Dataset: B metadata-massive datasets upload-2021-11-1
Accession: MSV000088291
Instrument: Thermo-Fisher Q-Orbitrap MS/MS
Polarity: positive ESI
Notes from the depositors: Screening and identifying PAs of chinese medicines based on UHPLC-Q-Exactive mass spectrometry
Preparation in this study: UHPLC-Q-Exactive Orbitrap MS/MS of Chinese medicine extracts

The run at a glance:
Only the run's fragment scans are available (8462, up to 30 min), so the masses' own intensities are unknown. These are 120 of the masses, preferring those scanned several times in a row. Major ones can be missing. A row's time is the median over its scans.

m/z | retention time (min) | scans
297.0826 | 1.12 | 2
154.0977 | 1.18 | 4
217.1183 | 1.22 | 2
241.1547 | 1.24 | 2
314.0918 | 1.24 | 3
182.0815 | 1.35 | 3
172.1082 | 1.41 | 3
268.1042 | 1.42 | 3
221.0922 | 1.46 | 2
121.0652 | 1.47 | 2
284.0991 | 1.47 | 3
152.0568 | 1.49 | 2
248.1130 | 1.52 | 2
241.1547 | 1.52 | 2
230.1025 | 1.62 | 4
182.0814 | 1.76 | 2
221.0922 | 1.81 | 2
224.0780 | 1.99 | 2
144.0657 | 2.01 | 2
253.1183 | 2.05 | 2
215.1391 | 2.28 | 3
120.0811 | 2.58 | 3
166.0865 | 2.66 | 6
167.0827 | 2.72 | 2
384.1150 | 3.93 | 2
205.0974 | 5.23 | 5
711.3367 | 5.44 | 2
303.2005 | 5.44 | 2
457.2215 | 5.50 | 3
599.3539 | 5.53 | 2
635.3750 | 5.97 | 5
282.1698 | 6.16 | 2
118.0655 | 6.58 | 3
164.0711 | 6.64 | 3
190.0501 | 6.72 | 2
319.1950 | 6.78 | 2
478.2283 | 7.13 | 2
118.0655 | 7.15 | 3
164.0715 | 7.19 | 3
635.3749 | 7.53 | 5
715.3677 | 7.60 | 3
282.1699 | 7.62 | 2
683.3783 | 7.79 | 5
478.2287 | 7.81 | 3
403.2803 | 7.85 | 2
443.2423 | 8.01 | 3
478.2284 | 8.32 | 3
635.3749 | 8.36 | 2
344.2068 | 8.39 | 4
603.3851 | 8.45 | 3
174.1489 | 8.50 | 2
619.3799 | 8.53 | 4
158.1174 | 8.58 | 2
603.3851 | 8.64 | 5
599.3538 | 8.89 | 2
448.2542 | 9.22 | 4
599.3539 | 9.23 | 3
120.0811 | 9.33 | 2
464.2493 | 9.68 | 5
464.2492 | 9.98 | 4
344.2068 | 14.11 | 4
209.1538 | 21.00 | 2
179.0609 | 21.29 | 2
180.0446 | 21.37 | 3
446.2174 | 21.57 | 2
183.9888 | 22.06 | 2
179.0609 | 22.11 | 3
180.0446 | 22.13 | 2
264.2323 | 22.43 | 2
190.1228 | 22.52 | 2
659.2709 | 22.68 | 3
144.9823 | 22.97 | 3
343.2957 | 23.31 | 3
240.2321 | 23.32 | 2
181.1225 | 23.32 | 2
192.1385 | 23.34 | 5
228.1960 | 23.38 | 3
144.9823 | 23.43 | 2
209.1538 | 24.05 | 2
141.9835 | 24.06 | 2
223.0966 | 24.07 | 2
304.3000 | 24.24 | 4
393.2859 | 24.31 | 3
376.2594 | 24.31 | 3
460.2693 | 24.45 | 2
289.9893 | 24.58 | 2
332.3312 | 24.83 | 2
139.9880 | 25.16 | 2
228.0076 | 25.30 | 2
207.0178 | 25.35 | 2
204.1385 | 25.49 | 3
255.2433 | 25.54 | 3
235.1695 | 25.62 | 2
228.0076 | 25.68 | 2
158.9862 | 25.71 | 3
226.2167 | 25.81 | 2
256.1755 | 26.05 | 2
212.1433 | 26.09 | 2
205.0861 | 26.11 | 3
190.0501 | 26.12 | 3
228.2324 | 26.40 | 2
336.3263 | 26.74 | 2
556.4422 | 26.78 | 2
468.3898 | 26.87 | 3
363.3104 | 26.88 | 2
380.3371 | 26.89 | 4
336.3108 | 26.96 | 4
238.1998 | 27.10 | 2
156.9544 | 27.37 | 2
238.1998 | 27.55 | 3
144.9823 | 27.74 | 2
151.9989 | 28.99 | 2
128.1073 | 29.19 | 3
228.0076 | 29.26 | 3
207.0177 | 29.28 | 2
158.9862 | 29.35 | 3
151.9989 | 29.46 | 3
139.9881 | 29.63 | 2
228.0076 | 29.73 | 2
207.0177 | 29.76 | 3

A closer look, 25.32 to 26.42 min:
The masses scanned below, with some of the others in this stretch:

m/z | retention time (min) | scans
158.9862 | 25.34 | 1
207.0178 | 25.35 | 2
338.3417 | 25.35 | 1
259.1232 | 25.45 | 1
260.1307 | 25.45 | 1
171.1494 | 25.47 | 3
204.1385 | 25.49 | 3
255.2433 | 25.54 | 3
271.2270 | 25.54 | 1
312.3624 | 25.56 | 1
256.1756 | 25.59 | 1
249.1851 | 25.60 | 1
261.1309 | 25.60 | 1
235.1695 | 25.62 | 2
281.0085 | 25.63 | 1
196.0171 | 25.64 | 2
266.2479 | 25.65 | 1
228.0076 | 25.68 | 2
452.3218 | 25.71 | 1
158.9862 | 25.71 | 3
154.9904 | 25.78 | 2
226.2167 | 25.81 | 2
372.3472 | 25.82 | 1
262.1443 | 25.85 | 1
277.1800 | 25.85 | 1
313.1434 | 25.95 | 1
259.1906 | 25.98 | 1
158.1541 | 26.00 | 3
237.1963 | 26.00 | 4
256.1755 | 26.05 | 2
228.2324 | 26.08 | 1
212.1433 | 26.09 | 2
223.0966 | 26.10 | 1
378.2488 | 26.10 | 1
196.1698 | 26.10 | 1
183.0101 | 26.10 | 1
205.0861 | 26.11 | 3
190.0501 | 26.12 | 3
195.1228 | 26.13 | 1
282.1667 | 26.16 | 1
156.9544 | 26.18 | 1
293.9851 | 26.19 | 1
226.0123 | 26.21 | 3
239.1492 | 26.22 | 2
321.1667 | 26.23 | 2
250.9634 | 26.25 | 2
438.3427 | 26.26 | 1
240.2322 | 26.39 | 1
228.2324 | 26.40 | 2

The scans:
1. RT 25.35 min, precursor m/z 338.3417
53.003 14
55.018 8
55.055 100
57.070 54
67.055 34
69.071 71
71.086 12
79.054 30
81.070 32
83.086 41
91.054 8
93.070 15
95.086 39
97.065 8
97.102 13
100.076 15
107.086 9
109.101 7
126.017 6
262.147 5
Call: Ion C22H44NO+, likely [M+H]+ of C22H43NO; structure open. (p = 0.94).
Peak formulas, by exact mass: 109.101 C8H13+ | 107.086 C8H11+ | 100.076 C5H10NO+ | 97.102 C7H13+ | 97.065 C6H9O+ | 95.086 C7H11+ | 93.070 C7H9+ | 91.054 C7H7+ | 83.086 C6H11+ | 81.070 C6H9+ | 79.054 C6H7+ | 71.086 C5H11+ | 69.071 C5H9+ | 67.055 C5H7+ | 57.070 C4H9+ | 55.055 C4H7+ | 55.018 C3H3O+ | 53.003 C3HO+

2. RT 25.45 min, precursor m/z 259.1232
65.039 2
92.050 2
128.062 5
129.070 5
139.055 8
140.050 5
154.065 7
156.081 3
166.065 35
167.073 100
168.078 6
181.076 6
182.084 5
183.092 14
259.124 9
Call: Ion C18H15N2+, likely [M+H]+ of C18H14N2; structure open. (p = 0.95).
Candidates for C18H14N2 [M+H]+, with the chance of each: N-phenylcarbazol-9-amine, c1ccc(Nn2c3ccccc3c3ccccc32)cc1 (0.39) | not listed (0.61)
Peak formulas, by exact mass: 259.124 C18H15N2+ precursor | 183.092 C12H11N2+ | 181.076 C12H9N2+ | 167.073 C12H9N+• | 166.065 C12H8N+ | 154.065 C11H8N+ | 140.050 C10H6N+ | 139.055 C11H7+ | 129.070 C10H9+

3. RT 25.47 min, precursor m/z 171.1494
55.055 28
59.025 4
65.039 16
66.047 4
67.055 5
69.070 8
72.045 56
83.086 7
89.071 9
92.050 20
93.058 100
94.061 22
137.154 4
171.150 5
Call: Ion C9H19N2O+, likely [M+H]+ of C9H18N2O; structure open. (p = 0.95).
Candidates for C9H18N2O [M+H]+, with the chance of each: 3-Cyclohexyl-1,1-dimethylurea, CN(C)C(=O)NC1CCCCC1 (0.48) | not listed (0.52)
Peak formulas, by exact mass: 171.150 C9H19N2O+ precursor | 93.058 C6H7N+• | 92.050 C6H6N+ | 89.071 C3H9N2O+ | 83.086 C6H11+ | 72.045 C3H6NO+ | 69.070 C5H9+ | 67.055 C5H7+ | 65.039 C5H5+ | 55.055 C4H7+

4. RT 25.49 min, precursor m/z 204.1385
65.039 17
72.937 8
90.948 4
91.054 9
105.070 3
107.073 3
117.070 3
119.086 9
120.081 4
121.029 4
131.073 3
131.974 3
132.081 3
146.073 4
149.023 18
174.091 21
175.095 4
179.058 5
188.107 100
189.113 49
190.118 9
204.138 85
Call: Ion C13H18NO+, likely [M+H]+ of C13H17NO; structure open. (p = 0.85).
Peak formulas, by exact mass: 204.138 C13H18NO+ precursor | 188.107 C12H14NO+ | 174.091 C11H12NO+ | 120.081 C8H10N+ | 119.086 C9H11+ | 91.054 C7H7+ | 65.039 C5H5+

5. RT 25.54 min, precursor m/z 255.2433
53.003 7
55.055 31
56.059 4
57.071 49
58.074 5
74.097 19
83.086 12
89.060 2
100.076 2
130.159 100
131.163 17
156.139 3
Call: Ion C15H31N2O+, likely [M+H]+ of C15H30N2O; structure open. (p = 0.99).
Candidates for C15H30N2O [M+H]+, with the chance of each: 1,1-dibutyl-3-cyclohexylurea, CCCCN(CCCC)C(=O)NC1CCCCC1 (0.34) | not listed (0.66)
Peak formulas, by exact mass: 130.159 C8H20N+ | 83.086 C6H11+ | 74.097 C4H12N+ | 57.071 C4H9+ | 55.055 C4H7+ | 53.003 C3HO+

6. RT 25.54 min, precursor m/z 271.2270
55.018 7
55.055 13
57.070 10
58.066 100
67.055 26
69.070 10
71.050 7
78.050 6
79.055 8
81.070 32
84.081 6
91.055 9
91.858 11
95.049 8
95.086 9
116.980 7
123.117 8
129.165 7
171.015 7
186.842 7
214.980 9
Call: Best ion formula, uncertain: C16H31O3+. The call may need more than this one scan. Much of the strong signal is not assigned to this ion.

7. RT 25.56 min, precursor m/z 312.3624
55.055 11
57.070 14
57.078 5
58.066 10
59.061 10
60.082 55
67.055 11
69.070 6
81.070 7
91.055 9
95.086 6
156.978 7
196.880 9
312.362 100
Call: Composition C21H46N+; not identified further. (p = 0.99).
Candidates for C21H46N [M]+, with the chance of each: trimethyl(octadecyl)azanium, CCCCCCCCCCCCCCCCCC[N+](C)(C)C (0.33) | not listed (0.67)
Peak formulas, by exact mass: 312.362 C21H46N+ precursor | 69.070 C5H9+ | 60.082 C3H10N+ | 58.066 C3H8N+ | 57.070 C4H9+ | 55.055 C4H7+

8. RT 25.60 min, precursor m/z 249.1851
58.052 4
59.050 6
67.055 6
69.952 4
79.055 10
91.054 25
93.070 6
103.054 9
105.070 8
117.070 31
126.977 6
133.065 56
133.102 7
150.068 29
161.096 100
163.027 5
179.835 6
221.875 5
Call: Ion C16H25O2+, likely [M+H]+ of C16H24O2; structure open. (p = 0.81).
Peak formulas, by exact mass: 161.096 C11H13O+ | 150.068 C9H10O2+• | 133.102 C10H13+ | 133.065 C9H9O+ | 117.070 C9H9+ | 105.070 C8H9+ | 103.054 C8H7+ | 93.070 C7H9+ | 91.054 C7H7+ | 79.055 C6H7+ | 67.055 C5H7+ | 59.050 C3H7O+

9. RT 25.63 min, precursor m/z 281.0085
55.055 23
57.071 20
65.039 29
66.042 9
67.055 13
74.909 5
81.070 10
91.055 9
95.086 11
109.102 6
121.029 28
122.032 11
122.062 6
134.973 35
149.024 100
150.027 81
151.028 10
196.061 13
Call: Small ions: 67.055 C5H7+, 65.039 C5H5+, 55.055 C4H7+.

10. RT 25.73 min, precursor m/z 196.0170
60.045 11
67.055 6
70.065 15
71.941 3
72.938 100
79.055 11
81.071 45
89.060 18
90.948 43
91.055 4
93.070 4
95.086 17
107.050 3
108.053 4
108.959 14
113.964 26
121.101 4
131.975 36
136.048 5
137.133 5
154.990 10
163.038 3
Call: Likely inorganic or metal-containing ion. This scan alone may not settle the call. (p = 0.78)

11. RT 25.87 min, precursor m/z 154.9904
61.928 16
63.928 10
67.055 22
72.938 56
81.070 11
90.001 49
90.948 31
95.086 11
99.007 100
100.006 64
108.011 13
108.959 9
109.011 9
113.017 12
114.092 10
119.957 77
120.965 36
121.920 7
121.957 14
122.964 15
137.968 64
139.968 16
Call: Mass differences fit CH4O to 122.964, C3H9NO2 to 63.928.

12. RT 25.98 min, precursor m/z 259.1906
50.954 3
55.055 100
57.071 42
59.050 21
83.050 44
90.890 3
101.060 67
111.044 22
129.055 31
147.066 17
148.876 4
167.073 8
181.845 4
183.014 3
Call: Likely Mono(2-ethylhexyl) adipate, CCCCC(CC)COC(=O)CCCCC(=O)O or a close isomer (C14H26O4, [M+H]+). (p = 0.78).
Candidates for C14H26O4 [M+H]+, with the chance of each: Mono(2-ethylhexyl) adipate, CCCCC(CC)COC(=O)CCCCC(=O)O (0.38) | Diisobutyl adipate, CC(C)COC(=O)CCCCC(=O)OCC(C)C (0.04) | not listed (0.58)
Peak formulas, by exact mass: 147.066 C6H11O4+ | 129.055 C6H9O3+ | 111.044 C6H7O2+ | 101.060 C5H9O2+ | 83.050 C5H7O+ | 59.050 C3H7O+ | 57.071 C4H9+ | 55.055 C4H7+

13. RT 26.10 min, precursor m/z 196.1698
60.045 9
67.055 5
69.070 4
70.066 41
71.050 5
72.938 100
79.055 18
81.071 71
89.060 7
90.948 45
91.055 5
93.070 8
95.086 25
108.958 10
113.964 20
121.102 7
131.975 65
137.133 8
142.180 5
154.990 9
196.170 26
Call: Composition C12H22NO+; not identified further. This scan alone may not settle the call. Much of the strong signal is not assigned to this ion.

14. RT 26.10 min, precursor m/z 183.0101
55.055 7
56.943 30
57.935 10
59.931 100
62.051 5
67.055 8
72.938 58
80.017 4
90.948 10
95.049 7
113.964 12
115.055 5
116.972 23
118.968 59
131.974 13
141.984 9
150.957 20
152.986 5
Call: Likely inorganic or metal-containing ion. (p = 0.80)

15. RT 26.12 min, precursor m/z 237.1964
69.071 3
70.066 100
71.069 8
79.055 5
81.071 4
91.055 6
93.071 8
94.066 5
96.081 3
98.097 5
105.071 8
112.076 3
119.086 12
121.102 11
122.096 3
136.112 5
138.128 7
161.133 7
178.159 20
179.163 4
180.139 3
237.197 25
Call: Ion C14H25N2O+, likely [M+H]+ of C14H24N2O; structure open. (p = 0.76).
Peak formulas, by exact mass: 237.197 C14H25N2O+ precursor | 178.159 C12H20N+ | 161.133 C12H17+ | 138.128 C9H16N+ | 136.112 C9H14N+ | 121.102 C9H13+ | 119.086 C9H11+ | 105.071 C8H9+ | 98.097 C6H12N+ | 94.066 C6H8N+ | 93.071 C7H9+ | 91.055 C7H7+ | 81.071 C6H9+ | 79.055 C6H7+ | 70.066 C4H8N+

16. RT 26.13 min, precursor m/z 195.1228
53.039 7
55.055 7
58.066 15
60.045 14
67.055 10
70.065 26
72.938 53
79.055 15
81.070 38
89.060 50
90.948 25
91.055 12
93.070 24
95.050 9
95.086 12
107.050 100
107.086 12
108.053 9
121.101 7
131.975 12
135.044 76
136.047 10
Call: Small ions: 70.065 C4H8N+, 60.045 C2H6NO+, 58.066 C3H8N+, 55.055 C4H7+. Commonly read as 70.065 (proline immonium), though other structures fit.

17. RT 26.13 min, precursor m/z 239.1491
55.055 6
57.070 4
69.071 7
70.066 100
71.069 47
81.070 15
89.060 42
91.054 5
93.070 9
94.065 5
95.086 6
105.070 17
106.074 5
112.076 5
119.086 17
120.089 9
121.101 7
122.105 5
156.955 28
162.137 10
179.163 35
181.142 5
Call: Small ions: 112.076 C6H10NO+, 89.060 C4H9O2+. Commonly read as 89.060 (polyethylene glycol unit), though other structures fit.

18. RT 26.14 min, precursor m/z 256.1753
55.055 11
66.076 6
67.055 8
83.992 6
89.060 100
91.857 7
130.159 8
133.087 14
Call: Tentatively pentaethylene glycol, OCCOCCOCCOCCOCCO (C10H22O6, [M+NH4]+). (p = 0.55).
Peak formulas, by exact mass: 133.087 C6H13O3+ | 89.060 C4H9O2+ | 67.055 C5H7+ | 55.055 C4H7+

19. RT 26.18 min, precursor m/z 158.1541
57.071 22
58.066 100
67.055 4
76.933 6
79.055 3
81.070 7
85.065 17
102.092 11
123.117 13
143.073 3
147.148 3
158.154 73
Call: Likely 2,2,6,6-Tetramethyl-4-piperidinol, CC1(C)CC(O)CC(C)(C)N1 (C9H19NO, [M+H]+). (p = 0.76).
Candidates for C9H19NO [M+H]+, with the chance of each: 2,2,6,6-Tetramethyl-4-piperidinol, CC1(C)CC(O)CC(C)(C)N1 (0.76) | not listed (0.24)
Peak formulas, by exact mass: 158.154 C9H20NO+ precursor | 123.117 C9H15+ | 102.092 C5H12NO+ | 85.065 C5H9O+ | 81.070 C6H9+ | 58.066 C3H8N+ | 57.071 C4H9+

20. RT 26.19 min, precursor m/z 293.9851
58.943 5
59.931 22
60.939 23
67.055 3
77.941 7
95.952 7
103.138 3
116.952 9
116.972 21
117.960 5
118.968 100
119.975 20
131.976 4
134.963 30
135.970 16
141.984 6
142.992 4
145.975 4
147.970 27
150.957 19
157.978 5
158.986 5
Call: Likely inorganic or metal-containing ion. (p = 0.80)

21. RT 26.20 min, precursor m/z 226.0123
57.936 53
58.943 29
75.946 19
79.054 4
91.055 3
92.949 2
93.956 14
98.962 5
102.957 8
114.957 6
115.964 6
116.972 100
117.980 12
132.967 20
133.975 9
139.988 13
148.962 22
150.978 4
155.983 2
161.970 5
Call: Likely inorganic or metal-containing ion. (p = 0.80)

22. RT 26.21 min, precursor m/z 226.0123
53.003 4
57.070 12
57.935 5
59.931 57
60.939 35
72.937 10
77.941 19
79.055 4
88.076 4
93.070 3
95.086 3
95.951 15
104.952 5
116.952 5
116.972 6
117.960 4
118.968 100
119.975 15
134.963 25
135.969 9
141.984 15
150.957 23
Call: Likely inorganic or metal-containing ion. (p = 0.80)

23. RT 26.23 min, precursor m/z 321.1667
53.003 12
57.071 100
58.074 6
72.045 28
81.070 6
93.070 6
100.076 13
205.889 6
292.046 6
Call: Small ions: 100.076 C5H10NO+, 93.070 C7H9+, 81.070 C6H9+, 72.045 C3H6NO+.

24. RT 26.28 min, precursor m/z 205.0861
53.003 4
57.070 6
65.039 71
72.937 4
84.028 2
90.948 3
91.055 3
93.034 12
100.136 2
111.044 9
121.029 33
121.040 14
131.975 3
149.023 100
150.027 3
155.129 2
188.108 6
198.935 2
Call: Tentatively Monobutyl phthalate, CCCCOC(=O)c1ccccc1C(=O)O (C12H14O4, [M+H-H2O]+). (p = 0.70).
Candidates for C12H14O4 [M+H-H2O]+, with the chance of each: Monobutyl phthalate, CCCCOC(=O)c1ccccc1C(=O)O (0.70) | not listed (0.30)
Peak formulas, by exact mass: 149.023 C8H5O3+ | 121.029 C7H5O2+ | 111.044 C6H7O2+ | 93.034 C6H5O+ | 65.039 C5H5+ | 57.070 C4H9+ | 53.003 C3HO+

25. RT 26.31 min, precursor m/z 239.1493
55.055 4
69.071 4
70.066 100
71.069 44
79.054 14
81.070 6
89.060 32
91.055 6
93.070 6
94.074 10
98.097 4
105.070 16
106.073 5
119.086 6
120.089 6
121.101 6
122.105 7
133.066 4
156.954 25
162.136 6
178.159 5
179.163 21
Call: Small ions: 89.060 C4H9O2+. Commonly read as 89.060 (polyethylene glycol unit), though other structures fit.

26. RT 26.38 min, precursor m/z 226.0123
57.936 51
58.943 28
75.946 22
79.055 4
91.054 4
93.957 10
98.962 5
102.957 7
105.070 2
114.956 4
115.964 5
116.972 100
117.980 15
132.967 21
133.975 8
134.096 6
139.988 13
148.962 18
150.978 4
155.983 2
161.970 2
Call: Likely inorganic or metal-containing ion. (p = 0.80)

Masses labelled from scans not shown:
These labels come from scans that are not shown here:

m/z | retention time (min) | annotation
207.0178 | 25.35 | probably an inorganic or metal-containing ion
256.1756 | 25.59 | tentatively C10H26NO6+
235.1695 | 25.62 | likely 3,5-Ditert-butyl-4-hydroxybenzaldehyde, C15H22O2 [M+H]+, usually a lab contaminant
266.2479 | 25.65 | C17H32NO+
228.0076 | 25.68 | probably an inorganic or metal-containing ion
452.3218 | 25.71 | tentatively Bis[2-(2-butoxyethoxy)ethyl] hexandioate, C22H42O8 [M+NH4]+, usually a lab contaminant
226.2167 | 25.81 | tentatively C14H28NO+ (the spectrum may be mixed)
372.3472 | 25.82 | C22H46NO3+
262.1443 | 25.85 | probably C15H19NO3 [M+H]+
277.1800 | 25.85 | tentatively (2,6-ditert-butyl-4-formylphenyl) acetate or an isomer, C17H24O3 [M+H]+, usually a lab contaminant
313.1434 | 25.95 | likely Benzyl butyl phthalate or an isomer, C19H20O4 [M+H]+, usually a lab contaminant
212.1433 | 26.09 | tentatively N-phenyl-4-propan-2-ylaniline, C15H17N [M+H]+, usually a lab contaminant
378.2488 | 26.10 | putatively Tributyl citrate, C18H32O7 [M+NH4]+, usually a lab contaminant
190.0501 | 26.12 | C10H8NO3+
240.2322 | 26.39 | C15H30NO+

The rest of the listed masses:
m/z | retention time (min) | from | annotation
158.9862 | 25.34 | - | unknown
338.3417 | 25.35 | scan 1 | probably C22H43NO [M+H]+
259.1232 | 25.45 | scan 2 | probably C18H14N2 [M+H]+
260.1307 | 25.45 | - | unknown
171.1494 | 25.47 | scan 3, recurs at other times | probably C9H18N2O [M+H]+ (perhaps background, or a peak's tail)
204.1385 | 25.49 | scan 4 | probably C13H17NO [M+H]+
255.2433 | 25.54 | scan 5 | probably C15H30N2O [M+H]+
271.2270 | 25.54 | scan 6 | tentatively C16H31O3+ (the spectrum may be mixed)
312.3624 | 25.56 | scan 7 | C21H46N+
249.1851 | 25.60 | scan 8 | probably C16H24O2 [M+H]+
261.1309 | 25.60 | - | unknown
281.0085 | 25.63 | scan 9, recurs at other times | unknown (perhaps background, or a peak's tail)
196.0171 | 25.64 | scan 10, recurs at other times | probably an inorganic or metal-containing ion (perhaps background, or a peak's tail)
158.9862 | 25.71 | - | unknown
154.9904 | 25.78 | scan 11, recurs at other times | unknown (perhaps background, or a peak's tail)
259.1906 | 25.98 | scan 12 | likely Mono(2-ethylhexyl) adipate or an isomer, C14H26O4 [M+H]+, usually a lab contaminant
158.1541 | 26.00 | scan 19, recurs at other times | likely 2,2,6,6-Tetramethyl-4-piperidinol, C9H19NO [M+H]+, usually a lab contaminant (perhaps background, or a peak's tail)
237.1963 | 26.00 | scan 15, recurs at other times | probably C14H24N2O [M+H]+ (perhaps background, or a peak's tail)
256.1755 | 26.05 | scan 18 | tentatively pentaethylene glycol, C10H22O6 [M+NH4]+, usually a lab contaminant
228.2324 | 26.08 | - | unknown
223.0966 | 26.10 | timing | probably [M+H]+ of the molecule that gives 205.0861 (tentatively Monobutyl phthalate), usually a lab contaminant
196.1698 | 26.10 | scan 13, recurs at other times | probably C12H22NO+ (the spectrum may be mixed) (perhaps background, or a peak's tail)
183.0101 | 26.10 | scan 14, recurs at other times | probably an inorganic or metal-containing ion (perhaps background, or a peak's tail)
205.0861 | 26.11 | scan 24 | tentatively Monobutyl phthalate, C12H14O4 [M+H-H2O]+, usually a lab contaminant
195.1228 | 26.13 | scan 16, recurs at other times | unknown (perhaps background, or a peak's tail)
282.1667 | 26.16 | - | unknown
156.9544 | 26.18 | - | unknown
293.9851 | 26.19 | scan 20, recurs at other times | probably an inorganic or metal-containing ion (perhaps background, or a peak's tail)
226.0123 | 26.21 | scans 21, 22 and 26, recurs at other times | probably an inorganic or metal-containing ion (perhaps background, or a peak's tail)
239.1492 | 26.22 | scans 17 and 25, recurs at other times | unknown (perhaps background, or a peak's tail)
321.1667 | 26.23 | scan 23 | unknown
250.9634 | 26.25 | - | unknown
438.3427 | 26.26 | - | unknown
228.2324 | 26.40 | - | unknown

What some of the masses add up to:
- At 26.11 min, 2 masses probably come from one molecule, tentatively Monobutyl phthalate (C12H14O4), usually a lab contaminant: 205.0861 [M+H-H2O]+ and 223.0966 [M+H]+.